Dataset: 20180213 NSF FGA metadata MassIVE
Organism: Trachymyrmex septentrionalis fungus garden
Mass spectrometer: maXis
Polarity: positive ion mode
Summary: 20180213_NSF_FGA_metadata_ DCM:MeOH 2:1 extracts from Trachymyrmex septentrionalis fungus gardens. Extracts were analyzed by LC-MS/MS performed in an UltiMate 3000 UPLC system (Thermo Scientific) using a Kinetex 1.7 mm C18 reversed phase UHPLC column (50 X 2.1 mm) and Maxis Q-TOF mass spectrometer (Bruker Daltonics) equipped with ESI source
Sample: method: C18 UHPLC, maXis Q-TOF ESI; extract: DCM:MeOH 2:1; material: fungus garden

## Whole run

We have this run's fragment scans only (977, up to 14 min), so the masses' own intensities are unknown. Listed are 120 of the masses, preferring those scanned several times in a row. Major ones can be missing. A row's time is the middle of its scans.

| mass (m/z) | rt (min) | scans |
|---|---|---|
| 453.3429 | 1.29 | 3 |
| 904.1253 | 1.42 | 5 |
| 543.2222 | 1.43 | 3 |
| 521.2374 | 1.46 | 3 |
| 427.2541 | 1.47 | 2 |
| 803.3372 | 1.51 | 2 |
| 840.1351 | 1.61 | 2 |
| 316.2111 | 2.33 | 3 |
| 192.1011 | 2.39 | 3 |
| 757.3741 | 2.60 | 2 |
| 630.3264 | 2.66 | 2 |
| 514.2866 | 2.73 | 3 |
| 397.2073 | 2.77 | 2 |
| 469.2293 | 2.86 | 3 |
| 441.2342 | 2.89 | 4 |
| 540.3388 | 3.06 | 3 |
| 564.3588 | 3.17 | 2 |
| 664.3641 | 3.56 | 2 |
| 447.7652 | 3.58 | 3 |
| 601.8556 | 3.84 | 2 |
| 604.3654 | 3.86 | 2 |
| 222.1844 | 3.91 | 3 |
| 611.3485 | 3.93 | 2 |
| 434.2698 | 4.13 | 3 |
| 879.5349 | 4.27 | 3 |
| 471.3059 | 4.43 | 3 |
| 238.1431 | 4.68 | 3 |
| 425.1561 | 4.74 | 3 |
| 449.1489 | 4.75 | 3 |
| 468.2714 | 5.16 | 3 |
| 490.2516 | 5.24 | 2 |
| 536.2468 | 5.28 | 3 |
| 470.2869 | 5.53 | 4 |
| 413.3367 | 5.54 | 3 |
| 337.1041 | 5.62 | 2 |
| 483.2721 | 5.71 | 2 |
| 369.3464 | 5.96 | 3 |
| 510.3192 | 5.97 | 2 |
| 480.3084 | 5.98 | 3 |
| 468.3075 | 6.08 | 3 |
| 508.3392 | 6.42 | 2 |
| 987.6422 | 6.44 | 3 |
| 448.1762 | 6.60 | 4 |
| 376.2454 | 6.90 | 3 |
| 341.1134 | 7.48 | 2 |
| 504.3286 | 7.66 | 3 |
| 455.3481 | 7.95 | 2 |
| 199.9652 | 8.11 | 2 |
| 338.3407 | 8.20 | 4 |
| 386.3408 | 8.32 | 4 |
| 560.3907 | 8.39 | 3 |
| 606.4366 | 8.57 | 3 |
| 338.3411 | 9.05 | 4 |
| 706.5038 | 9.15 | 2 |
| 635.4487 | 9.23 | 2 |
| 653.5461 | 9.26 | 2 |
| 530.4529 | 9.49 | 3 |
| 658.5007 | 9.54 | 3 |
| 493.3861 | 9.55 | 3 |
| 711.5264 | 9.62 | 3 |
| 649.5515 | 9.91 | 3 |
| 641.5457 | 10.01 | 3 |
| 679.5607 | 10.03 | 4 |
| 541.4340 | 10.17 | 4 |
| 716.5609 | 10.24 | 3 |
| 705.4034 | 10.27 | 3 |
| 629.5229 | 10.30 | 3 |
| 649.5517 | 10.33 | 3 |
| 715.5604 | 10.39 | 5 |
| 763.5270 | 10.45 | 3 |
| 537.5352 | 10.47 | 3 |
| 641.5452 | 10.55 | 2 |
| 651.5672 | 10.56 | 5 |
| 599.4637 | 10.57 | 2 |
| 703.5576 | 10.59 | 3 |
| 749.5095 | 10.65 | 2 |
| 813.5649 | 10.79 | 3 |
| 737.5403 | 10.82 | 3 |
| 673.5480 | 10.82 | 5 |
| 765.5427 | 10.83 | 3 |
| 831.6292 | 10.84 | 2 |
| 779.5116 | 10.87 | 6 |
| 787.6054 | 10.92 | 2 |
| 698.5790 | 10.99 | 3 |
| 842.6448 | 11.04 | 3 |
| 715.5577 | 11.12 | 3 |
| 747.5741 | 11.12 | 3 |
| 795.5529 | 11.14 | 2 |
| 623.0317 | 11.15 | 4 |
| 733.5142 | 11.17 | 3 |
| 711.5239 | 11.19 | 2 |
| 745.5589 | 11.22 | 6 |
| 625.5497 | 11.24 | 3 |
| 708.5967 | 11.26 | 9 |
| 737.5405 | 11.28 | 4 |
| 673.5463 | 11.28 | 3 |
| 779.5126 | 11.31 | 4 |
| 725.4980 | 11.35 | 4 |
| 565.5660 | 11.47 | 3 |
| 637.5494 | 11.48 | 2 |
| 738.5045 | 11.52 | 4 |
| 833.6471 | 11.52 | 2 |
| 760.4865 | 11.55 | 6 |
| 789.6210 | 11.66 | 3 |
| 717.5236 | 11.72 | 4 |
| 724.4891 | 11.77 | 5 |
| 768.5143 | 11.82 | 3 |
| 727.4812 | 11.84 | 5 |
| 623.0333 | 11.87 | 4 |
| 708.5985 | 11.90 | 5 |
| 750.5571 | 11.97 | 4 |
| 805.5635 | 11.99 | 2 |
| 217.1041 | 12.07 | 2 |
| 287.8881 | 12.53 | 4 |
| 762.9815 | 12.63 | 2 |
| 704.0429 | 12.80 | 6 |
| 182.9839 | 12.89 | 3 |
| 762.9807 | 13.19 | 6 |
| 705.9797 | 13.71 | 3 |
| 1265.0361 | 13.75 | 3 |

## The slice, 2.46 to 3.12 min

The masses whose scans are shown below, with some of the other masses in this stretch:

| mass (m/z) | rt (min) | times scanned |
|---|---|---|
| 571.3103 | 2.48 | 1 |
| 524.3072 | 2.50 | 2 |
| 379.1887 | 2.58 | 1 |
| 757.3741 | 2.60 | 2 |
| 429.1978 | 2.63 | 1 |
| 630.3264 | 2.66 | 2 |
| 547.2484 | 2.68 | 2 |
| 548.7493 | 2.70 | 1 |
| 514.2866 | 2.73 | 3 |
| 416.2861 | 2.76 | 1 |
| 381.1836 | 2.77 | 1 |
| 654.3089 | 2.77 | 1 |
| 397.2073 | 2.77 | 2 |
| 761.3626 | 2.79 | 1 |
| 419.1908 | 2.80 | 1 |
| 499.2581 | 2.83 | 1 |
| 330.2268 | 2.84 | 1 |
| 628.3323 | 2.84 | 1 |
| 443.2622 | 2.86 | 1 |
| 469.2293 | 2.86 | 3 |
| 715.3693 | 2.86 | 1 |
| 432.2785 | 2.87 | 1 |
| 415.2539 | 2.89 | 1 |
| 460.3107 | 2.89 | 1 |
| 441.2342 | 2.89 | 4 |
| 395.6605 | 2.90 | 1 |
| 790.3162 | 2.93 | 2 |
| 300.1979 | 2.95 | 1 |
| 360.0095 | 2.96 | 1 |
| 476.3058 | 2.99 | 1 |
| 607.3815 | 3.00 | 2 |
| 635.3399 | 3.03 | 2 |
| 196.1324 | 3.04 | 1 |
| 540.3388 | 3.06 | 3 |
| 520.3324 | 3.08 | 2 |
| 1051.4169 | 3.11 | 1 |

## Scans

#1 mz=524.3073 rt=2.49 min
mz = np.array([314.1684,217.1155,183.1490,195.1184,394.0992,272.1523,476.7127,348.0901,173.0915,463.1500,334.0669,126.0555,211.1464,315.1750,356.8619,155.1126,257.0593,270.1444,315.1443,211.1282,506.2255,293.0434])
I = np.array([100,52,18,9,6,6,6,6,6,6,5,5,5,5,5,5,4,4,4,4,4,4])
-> Likely formula C25H41N5O7 ([M+H]+, ion C25H42N5O7+). Confidence 0.93. Likely class: Polypeptides. A better scan would help confirm this.
Chance of each structure for C25H41N5O7 [M+H]+:
CCC(C)C(NC(=O)C1CCCN1)C(=O)N1CCCC1C(=O)N1CCCC1C(=O)NC(C(=O)O)C(C)O (in silico) 0.15
CC(C)CC(NC(=O)C1CCCN1)C(=O)N1CCCC1C(=O)N1CCCC1C(=O)NC(C(=O)O)C(C)O (in silico) 0.07
not listed 0.78
Peak assignments:
126.0555 C6H8NO2+
173.0915 C7H13N2O3+
183.1490 C10H19N2O+
211.1282 C7H19N2O5+
211.1464 C16H19+
270.1444 C12H20N3O4+
315.1443 C15H23O7+

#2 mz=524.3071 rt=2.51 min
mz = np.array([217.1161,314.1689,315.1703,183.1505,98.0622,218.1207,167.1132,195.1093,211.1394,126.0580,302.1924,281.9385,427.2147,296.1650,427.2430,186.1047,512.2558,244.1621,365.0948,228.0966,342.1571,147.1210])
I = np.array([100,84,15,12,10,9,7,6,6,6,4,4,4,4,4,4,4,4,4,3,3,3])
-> Likely formula C25H41N5O7 ([M+H]+, ion C25H42N5O7+). Confidence 0.94.
Chance of each structure for C25H41N5O7 [M+H]+:
CCC(C)C(NC(=O)C1CCCN1)C(=O)N1CCCC1C(=O)N1CCCC1C(=O)NC(C(=O)O)C(C)O (in silico) 0.16
CC(C)CC(NC(=O)C1CCCN1)C(=O)N1CCCC1C(=O)N1CCCC1C(=O)NC(C(=O)O)C(C)O (in silico) 0.08
not listed 0.76
Peak assignments:
167.1132 C4H15N4O3+
195.1093 C5H15N4O4+
211.1394 C6H19N4O4+

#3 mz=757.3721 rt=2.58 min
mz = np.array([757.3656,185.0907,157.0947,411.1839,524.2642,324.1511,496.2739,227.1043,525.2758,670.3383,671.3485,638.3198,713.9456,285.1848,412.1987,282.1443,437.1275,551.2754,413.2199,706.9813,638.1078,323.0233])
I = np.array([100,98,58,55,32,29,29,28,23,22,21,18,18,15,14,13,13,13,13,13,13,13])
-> No confident match or formula.

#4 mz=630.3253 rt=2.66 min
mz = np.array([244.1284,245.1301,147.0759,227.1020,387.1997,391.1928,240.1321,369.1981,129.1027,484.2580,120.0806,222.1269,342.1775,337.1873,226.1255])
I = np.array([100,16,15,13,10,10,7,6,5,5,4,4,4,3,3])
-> Likely formula C30H43N7O8 ([M+H]+, ion C30H44N7O8+). Confidence 0.95. Likely class: Polypeptides.
Chance of each structure for C30H43N7O8 [M+H]+:
NCCCCC(NC(=O)C1CCC(=O)N1)C(=O)NC(Cc1ccccc1)C(=O)N1CCCC1C(=O)NC(CCC(N)=O)C(=O)O (in silico) 0.23
not listed 0.77
Peak assignments:
120.0806 C8H10N+
129.1027 C6H13N2O+
147.0759 C5H11N2O3+
222.1269 C16H16N+

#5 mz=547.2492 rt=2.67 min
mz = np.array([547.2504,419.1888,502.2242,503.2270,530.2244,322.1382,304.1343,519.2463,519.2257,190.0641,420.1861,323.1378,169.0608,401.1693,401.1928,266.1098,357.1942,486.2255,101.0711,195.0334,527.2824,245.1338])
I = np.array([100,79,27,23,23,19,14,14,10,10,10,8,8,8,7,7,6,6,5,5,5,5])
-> Tentative composition C23H36N6NaO8+. Another ion of the same compound would help confirm this. Confidence 0.70.
Peak assignments:
101.0711 C4H9N2O+
190.0641 C14H8N+
502.2242 C22H33N5NaO7+
530.2244 C23H33N5NaO8+
547.2504 precursor

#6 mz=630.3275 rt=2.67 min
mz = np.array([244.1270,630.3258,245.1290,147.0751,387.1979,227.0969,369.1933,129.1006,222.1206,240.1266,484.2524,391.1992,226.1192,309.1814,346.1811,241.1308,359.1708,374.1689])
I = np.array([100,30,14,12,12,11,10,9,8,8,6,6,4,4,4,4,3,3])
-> Likely formula C30H43N7O8 ([M+H]+, ion C30H44N7O8+). Confidence 0.93. Likely class: Polypeptides.
Chance of each structure for C30H43N7O8 [M+H]+:
NCCCCC(NC(=O)C1CCC(=O)N1)C(=O)NC(Cc1ccccc1)C(=O)N1CCCC1C(=O)NC(CCC(N)=O)C(=O)O (in silico) 0.23
not listed 0.77
Peak assignments:
147.0751 C5H11N2O3+
227.0969 C5H15N4O6+
369.1933 C20H25N4O3+
630.3258 precursor

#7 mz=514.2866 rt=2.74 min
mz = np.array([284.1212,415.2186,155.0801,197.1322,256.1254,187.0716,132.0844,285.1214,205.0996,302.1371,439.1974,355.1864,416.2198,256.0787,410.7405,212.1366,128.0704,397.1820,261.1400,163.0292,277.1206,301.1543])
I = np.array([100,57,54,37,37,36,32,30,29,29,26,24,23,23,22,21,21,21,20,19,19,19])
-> Tentative composition C23H40N5O8+. The call may need more than this one scan. Confidence 0.66.
Peak assignments:
128.0704 C6H10NO2+
155.0801 C7H11N2O2+
187.0716 C7H11N2O4+
197.1322 C15H17+
205.0996 C16H13+
212.1366 C5H18N5O4+
256.0787 C6H14N3O8+
256.1254 C6H18N5O6+
261.1400 C18H17N2+
277.1206 C19H17O2+
355.1864 C17H27N2O6+
397.1820 C20H29O8+
415.2186 C18H31N4O7+

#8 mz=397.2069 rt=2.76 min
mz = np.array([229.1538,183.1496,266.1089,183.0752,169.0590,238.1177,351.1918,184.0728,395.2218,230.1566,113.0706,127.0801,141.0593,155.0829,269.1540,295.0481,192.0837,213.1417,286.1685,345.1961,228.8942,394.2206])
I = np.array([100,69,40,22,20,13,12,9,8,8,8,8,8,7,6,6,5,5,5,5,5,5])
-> Likely formula C18H28N4O6 ([M+H]+, ion C18H29N4O6+). Confidence 0.75.
Peak assignments:
113.0706 C5H9N2O+
169.0590 C7H9N2O3+
183.0752 C8H11N2O3+
183.1496 C10H19N2O+
229.1538 C11H21N2O3+
238.1177 C11H16N3O3+

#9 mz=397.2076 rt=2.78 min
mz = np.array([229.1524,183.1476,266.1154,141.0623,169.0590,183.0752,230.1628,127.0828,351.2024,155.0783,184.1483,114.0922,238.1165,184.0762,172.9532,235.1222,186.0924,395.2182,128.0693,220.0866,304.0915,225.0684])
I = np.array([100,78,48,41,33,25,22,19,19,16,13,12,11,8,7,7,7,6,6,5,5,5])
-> Likely formula C18H28N4O6 ([M+H]+, ion C18H29N4O6+). Confidence 0.93.
Chance of each structure for C18H28N4O6 [M+H]+:
CCC(C)C(NC(=O)C1CCCN1C(=O)CNC(=O)C1CCC(=O)N1)C(=O)O (in silico) 0.12
CC(C)CC(NC(=O)C1CCCN1C(=O)CNC(=O)C1CCC(=O)N1)C(=O)O (in silico) 0.06
not listed 0.82
Peak assignments:
114.0922 C6H12NO+
128.0693 C6H10NO2+
169.0590 C7H9N2O3+
183.0752 C8H11N2O3+
183.1476 C10H19N2O+
186.0924 C12H12NO+
229.1524 C11H21N2O3+
235.1222 C16H15N2+
238.1165 C11H16N3O3+
351.2024 C17H27N4O4+

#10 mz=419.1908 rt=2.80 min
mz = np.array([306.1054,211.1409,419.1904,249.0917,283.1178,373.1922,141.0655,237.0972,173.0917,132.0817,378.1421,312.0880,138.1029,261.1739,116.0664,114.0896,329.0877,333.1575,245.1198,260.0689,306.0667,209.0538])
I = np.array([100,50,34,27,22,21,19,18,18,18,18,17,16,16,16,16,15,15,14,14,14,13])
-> Appears at about the same time as scan 8, and together they fit one molecule, C18H28N4O6, as [M+H]+ there and [M+Na]+ here. That would make the ion C18H28N4NaO6+.
Peak assignments:
132.0817 C9H10N+
138.1029 C7H12N3+
141.0655 C6H9N2O2+
173.0917 C7H13N2O3+
245.1198 C7H18N4NaO4+
306.0667 C11H13N3NaO6+
333.1575 C16H21N4O4+
419.1904 precursor

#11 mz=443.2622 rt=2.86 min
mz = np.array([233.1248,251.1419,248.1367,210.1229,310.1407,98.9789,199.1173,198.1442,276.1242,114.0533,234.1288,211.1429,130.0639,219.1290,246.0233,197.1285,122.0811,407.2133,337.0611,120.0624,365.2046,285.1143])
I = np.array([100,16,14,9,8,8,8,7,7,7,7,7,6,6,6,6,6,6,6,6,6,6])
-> Tentative composition C22H36N4NaO4+. The call may need more than this one scan. Confidence 0.54.
Peak assignments:
122.0811 C4H12NO3+
130.0639 C9H8N+
210.1229 C10H16N3O2+
251.1419 C16H20NaO+
276.1242 C15H18NO4+
310.1407 C17H21NNaO3+

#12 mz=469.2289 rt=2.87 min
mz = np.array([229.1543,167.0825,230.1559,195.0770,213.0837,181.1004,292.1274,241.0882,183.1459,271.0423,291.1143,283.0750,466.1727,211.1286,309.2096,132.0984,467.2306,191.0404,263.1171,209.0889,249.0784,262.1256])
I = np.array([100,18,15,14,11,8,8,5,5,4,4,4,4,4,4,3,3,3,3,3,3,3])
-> Tentative composition C21H33N4O8+. Confidence 0.58.
Peak assignments:
167.0825 C8H11N2O2+
181.1004 C14H13+
195.0770 C9H11N2O3+
229.1543 C11H21N2O3+
291.1143 C18H15N2O2+
292.1274 C14H18N3O4+

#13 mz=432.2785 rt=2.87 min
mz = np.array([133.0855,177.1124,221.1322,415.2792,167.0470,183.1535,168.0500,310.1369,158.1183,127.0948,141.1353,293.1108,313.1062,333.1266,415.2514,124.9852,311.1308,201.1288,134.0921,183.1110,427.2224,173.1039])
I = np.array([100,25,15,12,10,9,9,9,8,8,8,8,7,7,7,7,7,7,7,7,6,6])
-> Tentative composition C18H42NO10+. The call may need more than this one scan. Confidence 0.64.
Chance of each structure for C18H38O10 [M+NH4]+:
Nonaethylene glycol, OCCOCCOCCOCCOCCOCCOCCOCCOCCO 0.41
not listed 0.59
Peak assignments:
133.0855 C6H13O3+
158.1183 C8H16NO2+
168.0500 C4H10NO6+
177.1124 C8H17O4+
221.1322 C17H17+
415.2514 C18H39O10+

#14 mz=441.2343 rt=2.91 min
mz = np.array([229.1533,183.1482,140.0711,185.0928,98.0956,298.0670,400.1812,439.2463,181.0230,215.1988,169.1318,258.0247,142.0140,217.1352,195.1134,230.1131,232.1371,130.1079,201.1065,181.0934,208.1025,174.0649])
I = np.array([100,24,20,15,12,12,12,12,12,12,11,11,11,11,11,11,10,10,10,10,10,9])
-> Fragments with one fitting formula: 142.0140 C5H4NO4+, 140.0711 C7H10NO2+, 98.0956 C6H12N+.

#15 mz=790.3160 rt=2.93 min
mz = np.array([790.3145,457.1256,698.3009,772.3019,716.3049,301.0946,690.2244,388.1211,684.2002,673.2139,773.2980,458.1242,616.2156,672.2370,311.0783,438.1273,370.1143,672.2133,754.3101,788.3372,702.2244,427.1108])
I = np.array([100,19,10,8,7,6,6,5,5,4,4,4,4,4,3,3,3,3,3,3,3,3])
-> Losses from the precursor: H2O to 772.3019.

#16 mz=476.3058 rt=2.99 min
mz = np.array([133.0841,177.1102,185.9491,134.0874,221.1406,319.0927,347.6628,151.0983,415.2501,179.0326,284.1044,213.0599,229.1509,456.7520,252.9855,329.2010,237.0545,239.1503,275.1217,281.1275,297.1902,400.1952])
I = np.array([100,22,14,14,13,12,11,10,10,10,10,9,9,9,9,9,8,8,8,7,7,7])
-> Tentative composition C20H46NO11+. Much of the strong signal is not assigned to this ion.

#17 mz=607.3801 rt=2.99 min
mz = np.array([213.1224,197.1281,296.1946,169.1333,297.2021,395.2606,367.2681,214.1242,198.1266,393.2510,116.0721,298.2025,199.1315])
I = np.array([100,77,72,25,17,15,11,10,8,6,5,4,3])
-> Tentatively CC(C)C(NC(=O)C1CCCN1)C(=O)NC(C(=O)NC(C(=O)N1CCCC1C(=O)N1CCCC1C(=O)O)C(C)C)C(C)C or a related isomer (C30H50N6O7, [M+H]+). Confidence 0.63.
Peak assignments:
169.1333 C9H17N2O+
197.1281 C10H17N2O2+
198.1266 C14H16N+
213.1224 C10H17N2O3+
393.2510 C20H33N4O4+
395.2606 C15H35N6O6+

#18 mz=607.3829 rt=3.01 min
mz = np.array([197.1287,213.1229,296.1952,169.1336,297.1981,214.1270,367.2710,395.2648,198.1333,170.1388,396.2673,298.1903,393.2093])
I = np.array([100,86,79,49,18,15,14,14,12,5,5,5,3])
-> Tentatively CC(C)C(NC(=O)C1CCCN1)C(=O)NC(C(=O)NC(C(=O)N1CCCC1C(=O)N1CCCC1C(=O)O)C(C)C)C(C)C or a related isomer (C30H50N6O7, [M+H]+). Confidence 0.63. Likely class: Polypeptides.
Peak assignments:
169.1336 C9H17N2O+
197.1287 C10H17N2O2+
213.1229 C10H17N2O3+
296.1952 C15H26N3O3+
298.1903 C18H24N3O+
395.2648 C20H35N4O4+

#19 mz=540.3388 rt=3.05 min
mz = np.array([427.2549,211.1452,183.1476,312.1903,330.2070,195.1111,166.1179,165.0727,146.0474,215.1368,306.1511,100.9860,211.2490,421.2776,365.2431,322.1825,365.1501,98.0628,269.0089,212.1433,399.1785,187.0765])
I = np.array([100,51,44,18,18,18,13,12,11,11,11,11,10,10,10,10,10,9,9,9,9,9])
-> Tentative composition C26H46N5O7+. Confidence 0.66.
Chance of each structure for C26H45N5O7 [M+H]+:
CCC(C)C(N)C(=O)N1CCCC1C(=O)N1CCCC1C(=O)NC(CC(C)C)C(=O)NC(C(=O)O)C(C)O 0.11
CCC(C)C(N)C(=O)N1CCCC1C(=O)N1CCCC1C(=O)NC(C(=O)NC(C(=O)O)C(C)O)C(C)CC (in silico) 0.08
not listed 0.81
Peak assignments:
100.9860 C3HO4+
166.1179 C5H16N3O3+
187.0765 C12H11O2+
211.1452 C11H19N2O2+
212.1433 C15H18N+
312.1903 C15H26N3O4+
330.2070 C20H28NO3+
365.2431 C20H33N2O4+

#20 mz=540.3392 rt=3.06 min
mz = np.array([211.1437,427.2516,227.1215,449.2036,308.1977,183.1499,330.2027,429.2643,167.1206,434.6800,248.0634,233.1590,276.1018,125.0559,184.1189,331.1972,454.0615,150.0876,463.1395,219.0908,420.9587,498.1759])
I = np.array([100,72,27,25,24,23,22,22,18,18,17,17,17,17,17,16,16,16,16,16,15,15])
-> Tentative composition C26H46N5O7+. Confidence 0.60.
Peak assignments:
125.0559 C2H9N2O4+
150.0876 C4H12N3O3+
183.1499 C10H19N2O+
184.1189 C7H14N5O+
211.1437 C11H19N2O2+
219.0908 C15H11N2+
233.1590 C9H21N4O3+
276.1018 C18H14NO2+
330.2027 C15H28N3O5+
331.1972 C14H27N4O5+
427.2516 C20H35N4O6+

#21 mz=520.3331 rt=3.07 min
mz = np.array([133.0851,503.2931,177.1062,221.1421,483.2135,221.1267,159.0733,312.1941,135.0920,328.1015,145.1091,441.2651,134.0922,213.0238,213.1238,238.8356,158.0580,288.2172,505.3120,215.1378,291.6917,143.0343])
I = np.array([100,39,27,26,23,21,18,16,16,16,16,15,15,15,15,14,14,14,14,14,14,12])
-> Tentative composition C22H50NO12+. A better scan would help confirm this.

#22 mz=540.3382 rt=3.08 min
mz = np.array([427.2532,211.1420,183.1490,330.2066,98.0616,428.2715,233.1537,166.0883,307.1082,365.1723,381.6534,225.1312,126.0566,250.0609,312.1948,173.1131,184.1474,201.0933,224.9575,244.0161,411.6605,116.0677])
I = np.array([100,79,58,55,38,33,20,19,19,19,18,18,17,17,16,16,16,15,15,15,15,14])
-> Tentative composition C26H46N5O7+. Confidence 0.71.
Chance of each structure for C26H45N5O7 [M+H]+:
CCC(C)C(N)C(=O)N1CCCC1C(=O)N1CCCC1C(=O)NC(CC(C)C)C(=O)NC(C(=O)O)C(C)O 0.09
CCC(C)C(N)C(=O)N1CCCC1C(=O)N1CCCC1C(=O)NC(C(=O)NC(C(=O)O)C(C)O)C(C)CC (in silico) 0.03
not listed 0.88
Peak assignments:
183.1490 C10H19N2O+
233.1537 C15H21O2+
250.0609 C14H8N3O2+
330.2066 C20H28NO3+
365.1723 C18H25N2O6+
427.2532 C20H35N4O6+
428.2715 C21H38N3O6+

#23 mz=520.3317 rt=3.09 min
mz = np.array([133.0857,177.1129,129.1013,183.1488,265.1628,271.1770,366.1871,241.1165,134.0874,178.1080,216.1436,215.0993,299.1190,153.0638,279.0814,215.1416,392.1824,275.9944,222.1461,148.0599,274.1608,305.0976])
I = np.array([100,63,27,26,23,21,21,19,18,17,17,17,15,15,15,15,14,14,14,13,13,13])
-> Tentative composition C22H50NO12+. A better scan would help confirm this.

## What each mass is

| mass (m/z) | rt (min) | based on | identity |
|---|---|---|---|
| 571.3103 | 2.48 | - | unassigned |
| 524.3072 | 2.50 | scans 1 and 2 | probably C25H41N5O7 [M+H]+ |
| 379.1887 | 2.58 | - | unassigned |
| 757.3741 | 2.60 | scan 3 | unassigned |
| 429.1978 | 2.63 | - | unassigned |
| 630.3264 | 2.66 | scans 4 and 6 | probably C30H43N7O8 [M+H]+ |
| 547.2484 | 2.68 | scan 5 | tentatively C23H36N6NaO8+ |
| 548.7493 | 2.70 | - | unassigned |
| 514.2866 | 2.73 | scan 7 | tentatively C23H40N5O8+ |
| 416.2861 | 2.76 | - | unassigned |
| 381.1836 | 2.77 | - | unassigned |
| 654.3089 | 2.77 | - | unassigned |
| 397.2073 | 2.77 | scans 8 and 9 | probably C18H28N4O6 [M+H]+ |
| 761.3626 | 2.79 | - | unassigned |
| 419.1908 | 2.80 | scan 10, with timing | probably [M+Na]+ of the molecule that gives 397.2073 (C18H28N4O6) |
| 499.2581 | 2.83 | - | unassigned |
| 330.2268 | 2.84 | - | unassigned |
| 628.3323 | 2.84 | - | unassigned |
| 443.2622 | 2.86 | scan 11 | tentatively C22H36N4NaO4+ |
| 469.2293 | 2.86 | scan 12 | tentatively C21H33N4O8+ |
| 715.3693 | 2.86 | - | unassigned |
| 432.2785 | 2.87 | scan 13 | tentatively C18H42NO10+, in a PEG-type series, so probably a contaminant |
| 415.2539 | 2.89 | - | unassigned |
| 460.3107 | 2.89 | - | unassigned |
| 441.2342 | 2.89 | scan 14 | unassigned |
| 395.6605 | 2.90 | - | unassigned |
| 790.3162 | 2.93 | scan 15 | unassigned |
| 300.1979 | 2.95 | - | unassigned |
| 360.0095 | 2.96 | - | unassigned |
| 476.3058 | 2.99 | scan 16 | tentatively C20H46NO11+ (the spectrum may be mixed), in a PEG-type series, so probably a contaminant |
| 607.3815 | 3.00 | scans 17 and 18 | tentatively CC(C)C(NC(=O)C1CCCN1)C(=O)NC(C(=O)NC(C(=O)N1CCCC1C(=O)N1CCCC1C(=O)O)C(C)C)C(C)C or an isomer, C30H50N6O7 [M+H]+ |
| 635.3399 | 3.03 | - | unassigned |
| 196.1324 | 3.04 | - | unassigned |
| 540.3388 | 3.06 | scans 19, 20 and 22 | tentatively C26H46N5O7+ |
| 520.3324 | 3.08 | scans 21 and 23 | tentatively C22H50NO12+, in a PEG-type series, so probably a contaminant |
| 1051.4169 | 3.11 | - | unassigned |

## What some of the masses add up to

- At 2.77 min, 2 masses probably come from one molecule, C18H28N4O6: 397.2073 [M+H]+ and 419.1908 [M+Na]+.